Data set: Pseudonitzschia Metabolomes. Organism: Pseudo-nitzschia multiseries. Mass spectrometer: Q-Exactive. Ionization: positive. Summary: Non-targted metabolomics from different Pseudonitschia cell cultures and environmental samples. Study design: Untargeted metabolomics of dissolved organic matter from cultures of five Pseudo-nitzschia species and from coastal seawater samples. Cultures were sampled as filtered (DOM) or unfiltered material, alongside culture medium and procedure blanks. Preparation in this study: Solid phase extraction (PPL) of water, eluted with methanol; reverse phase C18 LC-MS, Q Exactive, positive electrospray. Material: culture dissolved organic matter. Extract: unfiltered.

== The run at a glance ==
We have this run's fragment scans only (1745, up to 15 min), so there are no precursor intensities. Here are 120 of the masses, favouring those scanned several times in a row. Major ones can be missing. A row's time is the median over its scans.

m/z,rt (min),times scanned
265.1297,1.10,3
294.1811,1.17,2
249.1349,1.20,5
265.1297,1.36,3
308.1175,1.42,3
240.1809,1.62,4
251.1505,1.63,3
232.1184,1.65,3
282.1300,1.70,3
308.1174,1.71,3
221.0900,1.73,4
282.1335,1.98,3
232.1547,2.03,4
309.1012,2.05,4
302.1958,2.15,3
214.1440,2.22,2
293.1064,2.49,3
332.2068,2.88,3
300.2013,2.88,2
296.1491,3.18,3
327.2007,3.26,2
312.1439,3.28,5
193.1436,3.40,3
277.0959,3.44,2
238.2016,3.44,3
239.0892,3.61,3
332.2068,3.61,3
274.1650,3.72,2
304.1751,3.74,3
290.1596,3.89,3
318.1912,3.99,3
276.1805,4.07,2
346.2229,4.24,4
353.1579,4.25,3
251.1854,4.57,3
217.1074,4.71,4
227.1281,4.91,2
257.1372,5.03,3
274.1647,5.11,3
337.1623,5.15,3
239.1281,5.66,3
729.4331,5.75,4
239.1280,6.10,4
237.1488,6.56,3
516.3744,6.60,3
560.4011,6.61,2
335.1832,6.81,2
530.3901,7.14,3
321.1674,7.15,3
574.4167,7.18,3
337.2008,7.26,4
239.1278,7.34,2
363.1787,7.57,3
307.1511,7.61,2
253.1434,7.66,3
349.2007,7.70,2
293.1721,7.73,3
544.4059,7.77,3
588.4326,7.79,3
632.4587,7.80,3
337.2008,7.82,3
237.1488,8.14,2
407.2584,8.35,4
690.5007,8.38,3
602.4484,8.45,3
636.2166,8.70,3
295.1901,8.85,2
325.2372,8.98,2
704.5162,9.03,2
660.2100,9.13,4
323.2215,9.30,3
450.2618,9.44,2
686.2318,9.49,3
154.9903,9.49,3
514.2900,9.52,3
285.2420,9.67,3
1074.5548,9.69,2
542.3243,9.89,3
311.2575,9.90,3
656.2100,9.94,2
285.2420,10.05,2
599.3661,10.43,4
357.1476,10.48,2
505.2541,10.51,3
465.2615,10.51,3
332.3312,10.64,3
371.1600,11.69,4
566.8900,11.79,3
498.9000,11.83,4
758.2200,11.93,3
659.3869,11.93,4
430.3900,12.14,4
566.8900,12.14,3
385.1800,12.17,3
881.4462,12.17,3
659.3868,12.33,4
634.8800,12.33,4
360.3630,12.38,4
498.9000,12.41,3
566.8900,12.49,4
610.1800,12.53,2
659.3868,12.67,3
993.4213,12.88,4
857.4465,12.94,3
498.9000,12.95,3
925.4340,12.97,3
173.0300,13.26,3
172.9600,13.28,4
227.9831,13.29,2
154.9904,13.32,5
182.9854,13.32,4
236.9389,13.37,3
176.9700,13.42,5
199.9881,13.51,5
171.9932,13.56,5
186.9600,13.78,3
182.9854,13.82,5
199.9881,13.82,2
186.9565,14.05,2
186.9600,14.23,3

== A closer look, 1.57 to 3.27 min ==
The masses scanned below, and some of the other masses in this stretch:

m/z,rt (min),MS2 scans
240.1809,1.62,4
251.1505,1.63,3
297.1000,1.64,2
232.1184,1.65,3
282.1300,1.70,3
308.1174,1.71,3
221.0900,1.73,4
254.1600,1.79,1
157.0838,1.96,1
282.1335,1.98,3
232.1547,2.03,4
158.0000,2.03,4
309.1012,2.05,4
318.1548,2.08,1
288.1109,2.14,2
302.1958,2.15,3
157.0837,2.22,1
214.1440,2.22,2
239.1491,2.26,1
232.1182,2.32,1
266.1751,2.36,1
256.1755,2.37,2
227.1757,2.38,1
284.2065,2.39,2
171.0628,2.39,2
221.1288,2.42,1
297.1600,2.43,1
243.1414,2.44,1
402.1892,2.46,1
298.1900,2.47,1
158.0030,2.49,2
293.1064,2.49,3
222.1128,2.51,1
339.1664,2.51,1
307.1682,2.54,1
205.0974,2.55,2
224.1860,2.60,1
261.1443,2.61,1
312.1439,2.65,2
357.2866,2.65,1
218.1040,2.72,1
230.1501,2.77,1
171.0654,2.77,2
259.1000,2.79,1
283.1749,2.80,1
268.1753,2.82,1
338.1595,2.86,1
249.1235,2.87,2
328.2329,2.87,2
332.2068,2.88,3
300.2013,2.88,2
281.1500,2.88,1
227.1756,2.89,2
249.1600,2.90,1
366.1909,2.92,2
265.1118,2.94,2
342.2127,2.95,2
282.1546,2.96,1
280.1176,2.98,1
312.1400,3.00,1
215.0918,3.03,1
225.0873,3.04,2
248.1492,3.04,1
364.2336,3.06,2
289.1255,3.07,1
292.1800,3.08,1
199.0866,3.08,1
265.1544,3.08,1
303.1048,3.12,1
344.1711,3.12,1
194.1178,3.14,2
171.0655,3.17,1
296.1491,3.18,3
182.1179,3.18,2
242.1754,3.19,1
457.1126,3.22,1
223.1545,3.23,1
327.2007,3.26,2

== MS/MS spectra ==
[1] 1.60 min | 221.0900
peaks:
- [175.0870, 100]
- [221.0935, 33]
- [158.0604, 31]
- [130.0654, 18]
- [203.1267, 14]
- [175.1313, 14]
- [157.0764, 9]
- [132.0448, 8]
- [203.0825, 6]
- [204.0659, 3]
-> Ion C11H13N2O3+, likely [M+H]+ of C11H12N2O3; structure open.
Assigned peaks:
  m/z 130.0654 C9H8N+
  m/z 132.0448 C8H6NO+
  m/z 157.0764 C10H9N2+
  m/z 158.0604 C10H8NO+
  m/z 175.0870 C10H11N2O+
  m/z 203.0825 C11H11N2O2+
  m/z 221.0935 C11H13N2O3+ precursor
Candidates, with the chance of each:
  Oxindolylalanine, NC(CC1C(=O)Nc2ccccc21)C(=O)O as [M+H]+: 0.10
  2-hydroxy-tryptophan, NC(Cc1c(O)[nH]c2ccccc12)C(=O)O as [M+H]+: 0.06
  NC(Cc1cccc(CC(=O)NO)c1)C(=O)O as [M+H-H2O]+: 0.03
  something else: 0.81

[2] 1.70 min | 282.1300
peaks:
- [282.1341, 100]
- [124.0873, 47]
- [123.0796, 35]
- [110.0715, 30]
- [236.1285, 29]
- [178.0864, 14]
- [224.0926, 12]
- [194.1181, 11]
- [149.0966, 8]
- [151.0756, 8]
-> Formula: undetermined. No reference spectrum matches.

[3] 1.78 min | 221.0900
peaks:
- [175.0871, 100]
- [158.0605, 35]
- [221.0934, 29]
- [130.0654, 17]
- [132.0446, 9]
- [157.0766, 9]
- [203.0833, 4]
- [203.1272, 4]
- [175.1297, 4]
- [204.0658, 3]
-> Ion C11H13N2O3+, likely [M+H]+ of C11H12N2O3; structure open.
Assigned peaks:
  m/z 130.0654 C9H8N+
  m/z 132.0446 C8H6NO+
  m/z 157.0766 C10H9N2+
  m/z 158.0605 C10H8NO+
  m/z 175.0871 C10H11N2O+
  m/z 221.0934 C11H13N2O3+ precursor
Candidates, with the chance of each:
  Oxindolylalanine, NC(CC1C(=O)Nc2ccccc21)C(=O)O as [M+H]+: 0.10
  2-hydroxy-tryptophan, NC(Cc1c(O)[nH]c2ccccc12)C(=O)O as [M+H]+: 0.06
  NC(Cc1cccc(CC(=O)NO)c1)C(=O)O as [M+H-H2O]+: 0.03
  something else: 0.81

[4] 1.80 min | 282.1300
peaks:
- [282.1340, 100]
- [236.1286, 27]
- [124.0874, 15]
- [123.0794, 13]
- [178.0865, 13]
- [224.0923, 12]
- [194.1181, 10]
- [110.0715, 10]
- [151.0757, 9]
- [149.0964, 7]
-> Formula: undetermined. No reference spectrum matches.

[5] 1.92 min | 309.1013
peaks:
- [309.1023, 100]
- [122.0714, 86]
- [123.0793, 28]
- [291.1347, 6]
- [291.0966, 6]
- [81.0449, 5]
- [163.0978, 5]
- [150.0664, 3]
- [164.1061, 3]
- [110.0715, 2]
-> [M+H]+ of C13H16N4O3S; best candidate, uncertain: cycotiamine, CC(=C1CCOC(=O)S1)N(C=O)Cc1cnc(C)nc1N.
Assigned peaks:
  m/z 81.0449 C4H5N2+
  m/z 122.0714 C6H8N3+
  m/z 123.0793 C6H9N3+•
  m/z 163.0978 C8H11N4+
  m/z 309.1023 C13H17N4O3S+ precursor
Candidates for C13H16N4O3S [M+H]+, with the chance of each:
  cycotiamine, CC(=C1CCOC(=O)S1)N(C=O)Cc1cnc(C)nc1N: 0.53
  something else: 0.47

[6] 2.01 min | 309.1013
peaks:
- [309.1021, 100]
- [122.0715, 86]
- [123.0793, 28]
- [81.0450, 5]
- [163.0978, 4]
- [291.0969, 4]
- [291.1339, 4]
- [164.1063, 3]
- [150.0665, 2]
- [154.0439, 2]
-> [M+H]+ of C13H16N4O3S; best candidate, uncertain: cycotiamine, CC(=C1CCOC(=O)S1)N(C=O)Cc1cnc(C)nc1N.
Assigned peaks:
  m/z 81.0450 C4H5N2+
  m/z 122.0715 C6H8N3+
  m/z 123.0793 C6H9N3+•
  m/z 163.0978 C8H11N4+
  m/z 309.1021 C13H17N4O3S+ precursor
Candidates for C13H16N4O3S [M+H]+, with the chance of each:
  cycotiamine, CC(=C1CCOC(=O)S1)N(C=O)Cc1cnc(C)nc1N: 0.53
  something else: 0.47

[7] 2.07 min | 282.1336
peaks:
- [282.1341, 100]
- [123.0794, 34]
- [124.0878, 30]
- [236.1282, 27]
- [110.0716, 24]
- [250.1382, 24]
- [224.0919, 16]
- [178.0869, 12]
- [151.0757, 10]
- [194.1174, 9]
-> Best ion formula, uncertain: C14H20NO5+.
Assigned peaks:
  m/z 151.0757 C9H11O2+
  m/z 178.0869 C10H12NO2+
  m/z 194.1174 C11H16NO2+
  m/z 224.0919 C11H14NO4+
  m/z 236.1282 C13H18NO3+
  m/z 282.1341 C14H20NO5+ precursor

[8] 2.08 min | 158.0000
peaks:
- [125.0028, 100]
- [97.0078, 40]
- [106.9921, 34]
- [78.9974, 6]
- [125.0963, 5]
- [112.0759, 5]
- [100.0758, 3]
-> Formula: undetermined. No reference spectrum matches.

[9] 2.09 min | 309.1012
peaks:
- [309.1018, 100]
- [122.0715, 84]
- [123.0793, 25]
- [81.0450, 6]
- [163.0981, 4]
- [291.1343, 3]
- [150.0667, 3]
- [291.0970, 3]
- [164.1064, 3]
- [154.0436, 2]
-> [M+H]+ of C13H16N4O3S; best candidate, uncertain: cycotiamine, CC(=C1CCOC(=O)S1)N(C=O)Cc1cnc(C)nc1N.
Assigned peaks:
  m/z 81.0450 C4H5N2+
  m/z 122.0715 C6H8N3+
  m/z 123.0793 C6H9N3+•
  m/z 163.0981 C8H11N4+
  m/z 309.1018 C13H17N4O3S+ precursor
Candidates for C13H16N4O3S [M+H]+, with the chance of each:
  cycotiamine, CC(=C1CCOC(=O)S1)N(C=O)Cc1cnc(C)nc1N: 0.53
  something else: 0.47

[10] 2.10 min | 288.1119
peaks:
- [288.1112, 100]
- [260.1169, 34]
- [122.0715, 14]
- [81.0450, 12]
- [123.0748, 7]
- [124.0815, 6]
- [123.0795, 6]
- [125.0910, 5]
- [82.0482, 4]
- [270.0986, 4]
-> Precursor loses CO to 260.1169. By mass alone: 122.0715 C6H8N3+, 81.0450 C4H5N2+. Formula: undetermined. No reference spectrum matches.

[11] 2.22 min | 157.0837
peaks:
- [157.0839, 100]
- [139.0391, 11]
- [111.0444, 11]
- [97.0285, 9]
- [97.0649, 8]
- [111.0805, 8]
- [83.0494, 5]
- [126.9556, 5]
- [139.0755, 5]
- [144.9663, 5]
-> By mass alone: 111.0444 C6H7O2+, 97.0285 C5H5O2+, 83.0494 C5H7O+. Formula: undetermined. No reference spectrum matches.

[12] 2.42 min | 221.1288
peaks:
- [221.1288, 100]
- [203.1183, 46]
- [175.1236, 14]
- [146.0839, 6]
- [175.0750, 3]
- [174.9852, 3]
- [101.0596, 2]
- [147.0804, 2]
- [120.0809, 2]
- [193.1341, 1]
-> Ion C12H17N2O2+, likely [M+H]+ of C12H16N2O2; structure open.
Assigned peaks:
  m/z 101.0596 C5H9O2+
  m/z 120.0809 C8H10N+
  m/z 146.0839 C9H10N2+•
  m/z 147.0804 C10H11O+
  m/z 175.0750 C11H11O2+
  m/z 175.1236 C11H15N2+
  m/z 203.1183 C12H15N2O+
  m/z 221.1288 C12H17N2O2+ precursor

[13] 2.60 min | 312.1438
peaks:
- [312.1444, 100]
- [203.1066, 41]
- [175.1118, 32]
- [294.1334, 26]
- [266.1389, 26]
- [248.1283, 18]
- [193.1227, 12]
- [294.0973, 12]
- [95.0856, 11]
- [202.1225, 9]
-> Ion C15H22NO6+, likely [M+H]+ of C15H21NO6; structure open.
Assigned peaks:
  m/z 95.0856 C7H11+
  m/z 175.1118 C12H15O+
  m/z 193.1227 C12H17O2+
  m/z 202.1225 C13H16NO+
  m/z 203.1066 C13H15O2+
  m/z 248.1283 C14H18NO3+
  m/z 266.1389 C14H20NO4+
  m/z 294.1334 C15H20NO5+
  m/z 312.1444 C15H22NO6+ precursor
Candidates for C15H21NO6 [M+H]+, with the chance of each:
  Domoic acid, CC(=CC=CC(C)C(=O)O)C1CNC(C(=O)O)C1CC(=O)O: 0.11
  something else: 0.89

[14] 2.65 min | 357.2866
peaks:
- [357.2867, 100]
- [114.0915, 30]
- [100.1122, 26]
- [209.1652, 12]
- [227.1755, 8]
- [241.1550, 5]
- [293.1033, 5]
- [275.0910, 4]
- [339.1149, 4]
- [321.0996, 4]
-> Ion C18H37N4O3+, likely [M+H]+ of C18H36N4O3; structure open.
Assigned peaks:
  m/z 100.1122 C6H14N+
  m/z 114.0915 C6H12NO+
  m/z 209.1652 C12H21N2O+
  m/z 227.1755 C12H23N2O2+
  m/z 241.1550 C12H21N2O3+
  m/z 357.2867 C18H37N4O3+ precursor

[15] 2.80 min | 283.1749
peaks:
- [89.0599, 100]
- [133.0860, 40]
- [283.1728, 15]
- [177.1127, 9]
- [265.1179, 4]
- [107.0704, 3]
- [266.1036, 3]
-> C12H26O7, seen as [M+H]+. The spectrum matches Hexaethylene glycol, C(COCCOCCOCCOCCO)OCCO (MSI level 2).
Assigned peaks:
  m/z 89.0599 C4H9O2+ from *CCOCCO
  m/z 133.0860 C6H13O3+ from *CCOCCOCCO
  m/z 177.1127 C8H17O4+ from *CCOCCOCCOCCO
  m/z 283.1728 C12H27O7+ precursor

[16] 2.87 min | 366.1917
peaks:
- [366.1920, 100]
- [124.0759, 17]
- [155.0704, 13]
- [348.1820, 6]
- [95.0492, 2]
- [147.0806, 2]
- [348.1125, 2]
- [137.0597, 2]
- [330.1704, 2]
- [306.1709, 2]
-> Best ion formula, uncertain: C19H28NO6+.
Assigned peaks:
  m/z 95.0492 C6H7O+
  m/z 124.0759 C7H10NO+
  m/z 137.0597 C8H9O2+
  m/z 147.0806 C10H11O+
  m/z 155.0704 C8H11O3+
  m/z 306.1709 C17H24NO4+
  m/z 330.1704 C19H24NO4+
  m/z 348.1820 C19H26NO5+
  m/z 366.1920 C19H28NO6+ precursor

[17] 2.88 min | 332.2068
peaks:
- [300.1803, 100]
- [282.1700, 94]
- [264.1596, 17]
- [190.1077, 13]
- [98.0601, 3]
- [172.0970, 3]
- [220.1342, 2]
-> Ion C16H30NO6+, likely [M+H]+ of C16H29NO6; structure open.
Assigned peaks:
  m/z 190.1077 C8H16NO4+
  m/z 264.1596 C15H22NO3+
  m/z 282.1700 C15H24NO4+
  m/z 300.1803 C15H26NO5+

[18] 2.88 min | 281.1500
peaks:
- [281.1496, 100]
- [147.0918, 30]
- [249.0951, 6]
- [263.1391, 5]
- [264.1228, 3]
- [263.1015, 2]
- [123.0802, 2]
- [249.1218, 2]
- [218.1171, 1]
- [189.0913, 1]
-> Ion C14H21N2O4+, likely [M+H]+ of C14H20N2O4; structure open.
Assigned peaks:
  m/z 123.0802 C8H11O+
  m/z 147.0918 C9H11N2+
  m/z 263.1391 C14H19N2O3+
  m/z 264.1228 C14H18NO4+
  m/z 281.1496 C14H21N2O4+ precursor
Candidates for C14H20N2O4 [M+H]+, with the chance of each:
  Cc1cc2ncn(CC(O)C(O)C(O)CO)c2cc1C (in silico): 0.19
  something else: 0.81

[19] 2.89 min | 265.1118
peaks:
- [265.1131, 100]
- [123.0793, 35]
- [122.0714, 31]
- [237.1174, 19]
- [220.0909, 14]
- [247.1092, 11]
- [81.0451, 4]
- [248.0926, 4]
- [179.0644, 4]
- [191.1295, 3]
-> The ion is C12H17N4OS+.
Assigned peaks:
  m/z 81.0451 C4H5N2+
  m/z 122.0714 C6H8N3+
  m/z 123.0793 C6H9N3+•
  m/z 179.0644 C9H11N2S+
  m/z 191.1295 C10H15N4+
  m/z 220.0909 C11H14N3S+
  m/z 237.1174 C11H17N4S+
  m/z 265.1131 C12H17N4OS+ precursor

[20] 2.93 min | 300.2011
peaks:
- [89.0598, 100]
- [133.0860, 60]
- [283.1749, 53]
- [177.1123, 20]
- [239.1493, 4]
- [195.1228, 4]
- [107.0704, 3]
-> Comes out with scan 15, and the two masses fit one molecule, C12H26O7, as [M+H]+ there and [M+NH4]+ here. Best structure, with high confidence: Hexaethylene glycol, OCCOCCOCCOCCOCCOCCO (C12H26O7, [M+NH4]+).
Assigned peaks:
  m/z 89.0598 C4H9O2+ from *CCOCCO
  m/z 133.0860 C6H13O3+ from *CCOCCOCCO
  m/z 283.1749 C12H27O7+
Candidates for C12H26O7 [M+NH4]+, with the chance of each:
  Hexaethylene glycol, OCCOCCOCCOCCOCCOCCO: 0.95
  something else: 0.05

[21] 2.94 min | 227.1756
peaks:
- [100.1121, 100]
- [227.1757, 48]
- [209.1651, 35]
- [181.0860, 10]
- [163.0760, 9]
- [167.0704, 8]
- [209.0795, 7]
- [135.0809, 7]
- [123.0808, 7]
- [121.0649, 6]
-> The ion is C12H23N2O2+.
Assigned peaks:
  m/z 100.1121 C6H14N+
  m/z 121.0649 C8H9O+
  m/z 123.0808 C8H11O+
  m/z 135.0809 C9H11O+
  m/z 209.1651 C12H21N2O+
  m/z 227.1757 C12H23N2O2+ precursor

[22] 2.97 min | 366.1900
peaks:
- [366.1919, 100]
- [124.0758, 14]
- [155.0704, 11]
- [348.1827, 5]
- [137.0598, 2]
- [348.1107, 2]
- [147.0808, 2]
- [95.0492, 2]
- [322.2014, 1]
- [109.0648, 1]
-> Best ion formula, uncertain: C19H28NO6+.
Assigned peaks:
  m/z 95.0492 C6H7O+
  m/z 109.0648 C7H9O+
  m/z 124.0758 C7H10NO+
  m/z 137.0598 C8H9O2+
  m/z 147.0808 C10H11O+
  m/z 155.0704 C8H11O3+
  m/z 322.2014 C18H28NO4+
  m/z 348.1827 C19H26NO5+
  m/z 366.1919 C19H28NO6+ precursor

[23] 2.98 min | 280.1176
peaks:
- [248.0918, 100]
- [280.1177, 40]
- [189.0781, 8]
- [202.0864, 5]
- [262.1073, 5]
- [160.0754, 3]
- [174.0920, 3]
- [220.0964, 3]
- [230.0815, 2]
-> The ion is C14H18NO5+.
Assigned peaks:
  m/z 202.0864 C12H12NO2+
  m/z 248.0918 C13H14NO4+
  m/z 262.1073 C14H16NO4+
  m/z 280.1177 C14H18NO5+ precursor

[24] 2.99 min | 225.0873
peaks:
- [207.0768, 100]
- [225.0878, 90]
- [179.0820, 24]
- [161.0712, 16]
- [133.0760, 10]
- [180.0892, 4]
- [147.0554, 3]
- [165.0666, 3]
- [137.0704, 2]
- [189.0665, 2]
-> Ion C10H13N2O4+, likely [M+H]+ of C10H12N2O4; structure open.
Assigned peaks:
  m/z 133.0760 C8H9N2+
  m/z 161.0712 C9H9N2O+
  m/z 179.0820 C9H11N2O2+
  m/z 207.0768 C10H11N2O3+
  m/z 225.0878 C10H13N2O4+ precursor
Candidates for C10H12N2O4 [M+H]+, with the chance of each:
  3-[5-(2-carboxyethyl)pyrazin-2-yl]propanoic acid, O=C(O)CCc1cnc(CCC(=O)O)cn1: 0.28
  something else: 0.72

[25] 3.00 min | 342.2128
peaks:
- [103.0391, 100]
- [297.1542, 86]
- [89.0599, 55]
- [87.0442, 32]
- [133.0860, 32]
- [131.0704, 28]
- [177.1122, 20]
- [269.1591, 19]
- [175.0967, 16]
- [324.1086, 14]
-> [M+NH4]+ of C14H28O8; a weak lead is CCOC(=O)COCCOCCOCCOCCOCCO or something close to it.
Assigned peaks:
  m/z 87.0442 C4H7O2+
  m/z 89.0599 C4H9O2+
  m/z 103.0391 C4H7O3+
  m/z 131.0704 C6H11O3+
  m/z 133.0860 C6H13O3+
  m/z 175.0967 C8H15O4+
  m/z 177.1122 C8H17O4+
  m/z 269.1591 C11H25O7+
  m/z 297.1542 C12H25O8+
Candidates for C14H28O8 [M+NH4]+, with the chance of each:
  CCOC(=O)COCCOCCOCCOCCOCCO: 0.42
  something else: 0.58

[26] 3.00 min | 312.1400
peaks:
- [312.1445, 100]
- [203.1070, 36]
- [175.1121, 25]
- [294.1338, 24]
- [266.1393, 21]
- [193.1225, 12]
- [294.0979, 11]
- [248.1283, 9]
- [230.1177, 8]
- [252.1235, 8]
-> Formula: undetermined. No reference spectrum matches.

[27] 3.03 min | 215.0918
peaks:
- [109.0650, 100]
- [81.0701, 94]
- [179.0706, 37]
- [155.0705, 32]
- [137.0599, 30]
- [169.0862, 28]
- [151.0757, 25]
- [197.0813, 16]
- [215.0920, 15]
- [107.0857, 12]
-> Level 3: related to the [M+H]+ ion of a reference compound, CC=CC(CC(=O)O)CC(=O)O, with +C2H2O (+42.0106 Da). Ion C10H15O5+, neutral C10H14O5. The link is tentative.
Assigned peaks:
  m/z 81.0701 C6H9+
  m/z 109.0650 C7H9O+
  m/z 137.0599 C8H9O2+
  m/z 151.0757 C9H11O2+
  m/z 155.0705 C8H11O3+
  m/z 169.0862 C9H13O3+
  m/z 179.0706 C10H11O3+
  m/z 197.0813 C10H13O4+
  m/z 215.0920 C10H15O5+ precursor

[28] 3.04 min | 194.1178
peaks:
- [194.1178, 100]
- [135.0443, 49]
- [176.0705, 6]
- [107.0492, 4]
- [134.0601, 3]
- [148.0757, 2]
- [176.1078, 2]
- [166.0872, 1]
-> The ion is C11H16NO2+.
Assigned peaks:
  m/z 107.0492 C7H7O+
  m/z 134.0601 C8H8NO+
  m/z 135.0443 C8H7O2+
  m/z 194.1178 C11H16NO2+ precursor

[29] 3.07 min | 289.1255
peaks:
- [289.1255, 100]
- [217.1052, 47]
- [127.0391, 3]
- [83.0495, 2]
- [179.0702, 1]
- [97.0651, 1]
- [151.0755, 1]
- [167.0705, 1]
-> Best ion formula, uncertain: C11H22NaO7+. Another ion of the same compound would help confirm this.
Assigned peaks:
  m/z 83.0495 C5H7O+
  m/z 127.0391 C6H7O3+
  m/z 217.1052 C8H18NaO5+
  m/z 289.1255 C11H22NaO7+ precursor

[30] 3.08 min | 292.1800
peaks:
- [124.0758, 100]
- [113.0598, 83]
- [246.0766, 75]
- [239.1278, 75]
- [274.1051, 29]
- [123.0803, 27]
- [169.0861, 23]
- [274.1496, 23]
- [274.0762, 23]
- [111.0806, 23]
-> By mass alone: 113.0598 C6H9O2+, 111.0806 C7H11O+. Formula: undetermined. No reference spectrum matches.

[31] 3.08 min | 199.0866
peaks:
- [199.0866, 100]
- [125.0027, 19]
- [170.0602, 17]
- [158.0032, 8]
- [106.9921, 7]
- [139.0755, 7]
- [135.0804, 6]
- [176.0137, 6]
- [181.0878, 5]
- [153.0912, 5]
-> Best ion formula, uncertain: C12H11N2O+. A better scan would help confirm this.

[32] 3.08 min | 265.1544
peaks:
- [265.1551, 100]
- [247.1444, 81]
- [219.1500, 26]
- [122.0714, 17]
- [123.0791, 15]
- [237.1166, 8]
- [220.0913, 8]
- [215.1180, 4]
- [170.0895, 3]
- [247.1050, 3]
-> Ion C14H21N2O3+, likely [M+H]+ of C14H20N2O3; structure open.
Assigned peaks:
  m/z 215.1180 C13H15N2O+
  m/z 219.1500 C13H19N2O+
  m/z 247.1444 C14H19N2O2+
  m/z 265.1551 C14H21N2O3+ precursor

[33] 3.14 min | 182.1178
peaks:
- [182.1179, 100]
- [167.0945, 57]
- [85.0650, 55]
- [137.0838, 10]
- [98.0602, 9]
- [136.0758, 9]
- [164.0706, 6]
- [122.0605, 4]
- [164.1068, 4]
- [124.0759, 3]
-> The ion is C10H16NO2+.
Assigned peaks:
  m/z 85.0650 C5H9O+
  m/z 98.0602 C5H8NO+
  m/z 122.0605 C7H8NO+
  m/z 124.0759 C7H10NO+
  m/z 136.0758 C8H10NO+
  m/z 137.0838 C8H11NO+•
  m/z 164.1068 C10H14NO+
  m/z 167.0945 C9H13NO2+•
  m/z 182.1179 C10H16NO2+ precursor

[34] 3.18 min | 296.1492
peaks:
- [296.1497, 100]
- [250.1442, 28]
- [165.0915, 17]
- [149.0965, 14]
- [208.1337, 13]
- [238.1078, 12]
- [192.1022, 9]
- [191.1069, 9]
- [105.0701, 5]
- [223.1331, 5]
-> Ion C15H22NO5+, likely [M+H]+ of C15H21NO5; structure open.
Assigned peaks:
  m/z 105.0701 C8H9+
  m/z 149.0965 C10H13O+
  m/z 165.0915 C10H13O2+
  m/z 191.1069 C12H15O2+
  m/z 192.1022 C11H14NO2+
  m/z 208.1337 C12H18NO2+
  m/z 223.1331 C13H19O3+
  m/z 238.1078 C12H16NO4+
  m/z 250.1442 C14H20NO3+
  m/z 296.1497 C15H22NO5+ precursor

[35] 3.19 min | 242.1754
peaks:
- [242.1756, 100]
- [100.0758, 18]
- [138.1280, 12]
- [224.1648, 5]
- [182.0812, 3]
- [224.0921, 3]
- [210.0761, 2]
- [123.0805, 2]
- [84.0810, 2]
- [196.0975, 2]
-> Ion C13H24NO3+, likely [M+H]+ of C13H23NO3; structure open.
Assigned peaks:
  m/z 84.0810 C5H10N+
  m/z 100.0758 C5H10NO+
  m/z 123.0805 C8H11O+
  m/z 138.1280 C9H16N+
  m/z 224.1648 C13H22NO2+
  m/z 242.1756 C13H24NO3+ precursor

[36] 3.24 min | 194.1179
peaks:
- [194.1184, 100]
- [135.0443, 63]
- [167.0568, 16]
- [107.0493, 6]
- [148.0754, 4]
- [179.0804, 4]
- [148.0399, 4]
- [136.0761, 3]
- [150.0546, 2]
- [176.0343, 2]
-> The ion is C11H16NO2+.
Assigned peaks:
  m/z 107.0493 C7H7O+
  m/z 135.0443 C8H7O2+
  m/z 136.0761 C8H10NO+
  m/z 148.0754 C9H10NO+
  m/z 194.1184 C11H16NO2+ precursor

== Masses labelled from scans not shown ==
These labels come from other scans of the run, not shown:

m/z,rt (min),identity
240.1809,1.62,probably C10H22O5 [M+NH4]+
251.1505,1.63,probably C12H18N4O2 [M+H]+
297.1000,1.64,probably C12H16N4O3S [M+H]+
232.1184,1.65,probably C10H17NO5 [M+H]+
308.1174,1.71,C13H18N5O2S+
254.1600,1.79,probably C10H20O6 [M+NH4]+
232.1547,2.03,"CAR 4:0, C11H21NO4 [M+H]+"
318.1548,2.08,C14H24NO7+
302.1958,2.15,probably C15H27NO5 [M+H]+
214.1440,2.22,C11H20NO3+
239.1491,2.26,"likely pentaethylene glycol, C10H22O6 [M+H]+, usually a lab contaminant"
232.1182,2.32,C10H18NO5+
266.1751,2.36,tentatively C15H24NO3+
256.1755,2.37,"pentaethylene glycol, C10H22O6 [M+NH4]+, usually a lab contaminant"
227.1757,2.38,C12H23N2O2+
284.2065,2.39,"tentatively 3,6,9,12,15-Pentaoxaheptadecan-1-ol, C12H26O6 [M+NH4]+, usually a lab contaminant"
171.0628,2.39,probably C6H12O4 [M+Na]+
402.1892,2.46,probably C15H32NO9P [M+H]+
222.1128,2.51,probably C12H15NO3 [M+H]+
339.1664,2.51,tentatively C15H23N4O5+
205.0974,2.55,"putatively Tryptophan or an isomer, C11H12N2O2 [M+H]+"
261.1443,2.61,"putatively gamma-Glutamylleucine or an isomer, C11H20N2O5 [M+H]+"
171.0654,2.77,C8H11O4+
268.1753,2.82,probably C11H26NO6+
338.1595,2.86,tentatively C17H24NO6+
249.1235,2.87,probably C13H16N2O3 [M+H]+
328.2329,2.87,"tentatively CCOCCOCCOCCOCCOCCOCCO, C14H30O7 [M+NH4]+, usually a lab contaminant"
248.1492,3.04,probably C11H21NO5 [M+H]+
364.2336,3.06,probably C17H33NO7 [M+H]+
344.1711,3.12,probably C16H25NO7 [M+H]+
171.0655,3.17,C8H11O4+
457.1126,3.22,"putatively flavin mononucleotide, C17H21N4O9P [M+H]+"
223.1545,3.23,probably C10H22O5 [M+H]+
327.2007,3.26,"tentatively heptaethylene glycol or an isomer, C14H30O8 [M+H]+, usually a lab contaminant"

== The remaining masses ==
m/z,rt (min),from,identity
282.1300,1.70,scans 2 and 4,no label
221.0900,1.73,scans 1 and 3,probably C11H12N2O3 [M+H]+
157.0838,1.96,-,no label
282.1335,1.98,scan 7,tentatively C14H20NO5+
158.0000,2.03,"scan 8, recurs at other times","no label (perhaps background, or a peak's tail)"
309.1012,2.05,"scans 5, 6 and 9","tentatively cycotiamine, C13H16N4O3S [M+H]+"
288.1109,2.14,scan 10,no label
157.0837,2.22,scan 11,no label
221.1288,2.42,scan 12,probably C12H16N2O2 [M+H]+
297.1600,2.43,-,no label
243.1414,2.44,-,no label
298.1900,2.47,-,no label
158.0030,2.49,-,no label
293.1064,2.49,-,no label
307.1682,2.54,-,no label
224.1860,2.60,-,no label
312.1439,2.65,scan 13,probably C15H21NO6 [M+H]+
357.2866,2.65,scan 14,probably C18H36N4O3 [M+H]+
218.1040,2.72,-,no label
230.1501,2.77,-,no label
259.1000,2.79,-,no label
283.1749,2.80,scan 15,"putatively Hexaethylene glycol, C12H26O7 [M+H]+, usually a lab contaminant"
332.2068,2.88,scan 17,probably C16H29NO6 [M+H]+
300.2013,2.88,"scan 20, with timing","probably [M+NH4]+ of the molecule that gives 283.1749 (putatively Hexaethylene glycol), usually a lab contaminant"
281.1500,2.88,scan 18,probably C14H20N2O4 [M+H]+
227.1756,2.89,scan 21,C12H23N2O2+
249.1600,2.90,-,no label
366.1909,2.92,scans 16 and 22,tentatively C19H28NO6+
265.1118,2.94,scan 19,C12H17N4OS+
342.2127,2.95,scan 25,"tentatively CCOC(=O)COCCOCCOCCOCCOCCO or an isomer, C14H28O8 [M+NH4]+, usually a lab contaminant"
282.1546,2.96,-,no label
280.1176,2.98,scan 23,C14H18NO5+
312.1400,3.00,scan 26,no label
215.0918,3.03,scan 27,probably C10H14O5 [M+H]+
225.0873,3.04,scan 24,probably C10H12N2O4 [M+H]+
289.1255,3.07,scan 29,tentatively C11H22NaO7+
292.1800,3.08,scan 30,no label
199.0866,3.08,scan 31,tentatively C12H11N2O+
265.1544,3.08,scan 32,probably C14H20N2O3 [M+H]+
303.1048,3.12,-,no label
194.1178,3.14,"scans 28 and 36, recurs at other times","C11H16NO2+ (perhaps background, or a peak's tail)"
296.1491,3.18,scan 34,probably C15H21NO5 [M+H]+
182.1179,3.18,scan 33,C10H16NO2+
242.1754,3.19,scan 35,probably C13H23NO3 [M+H]+

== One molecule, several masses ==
- At 2.80 min, 2 masses probably come from one molecule, putatively Hexaethylene glycol (C12H26O7), usually a lab contaminant: 283.1749 [M+H]+ and 300.2013 [M+NH4]+.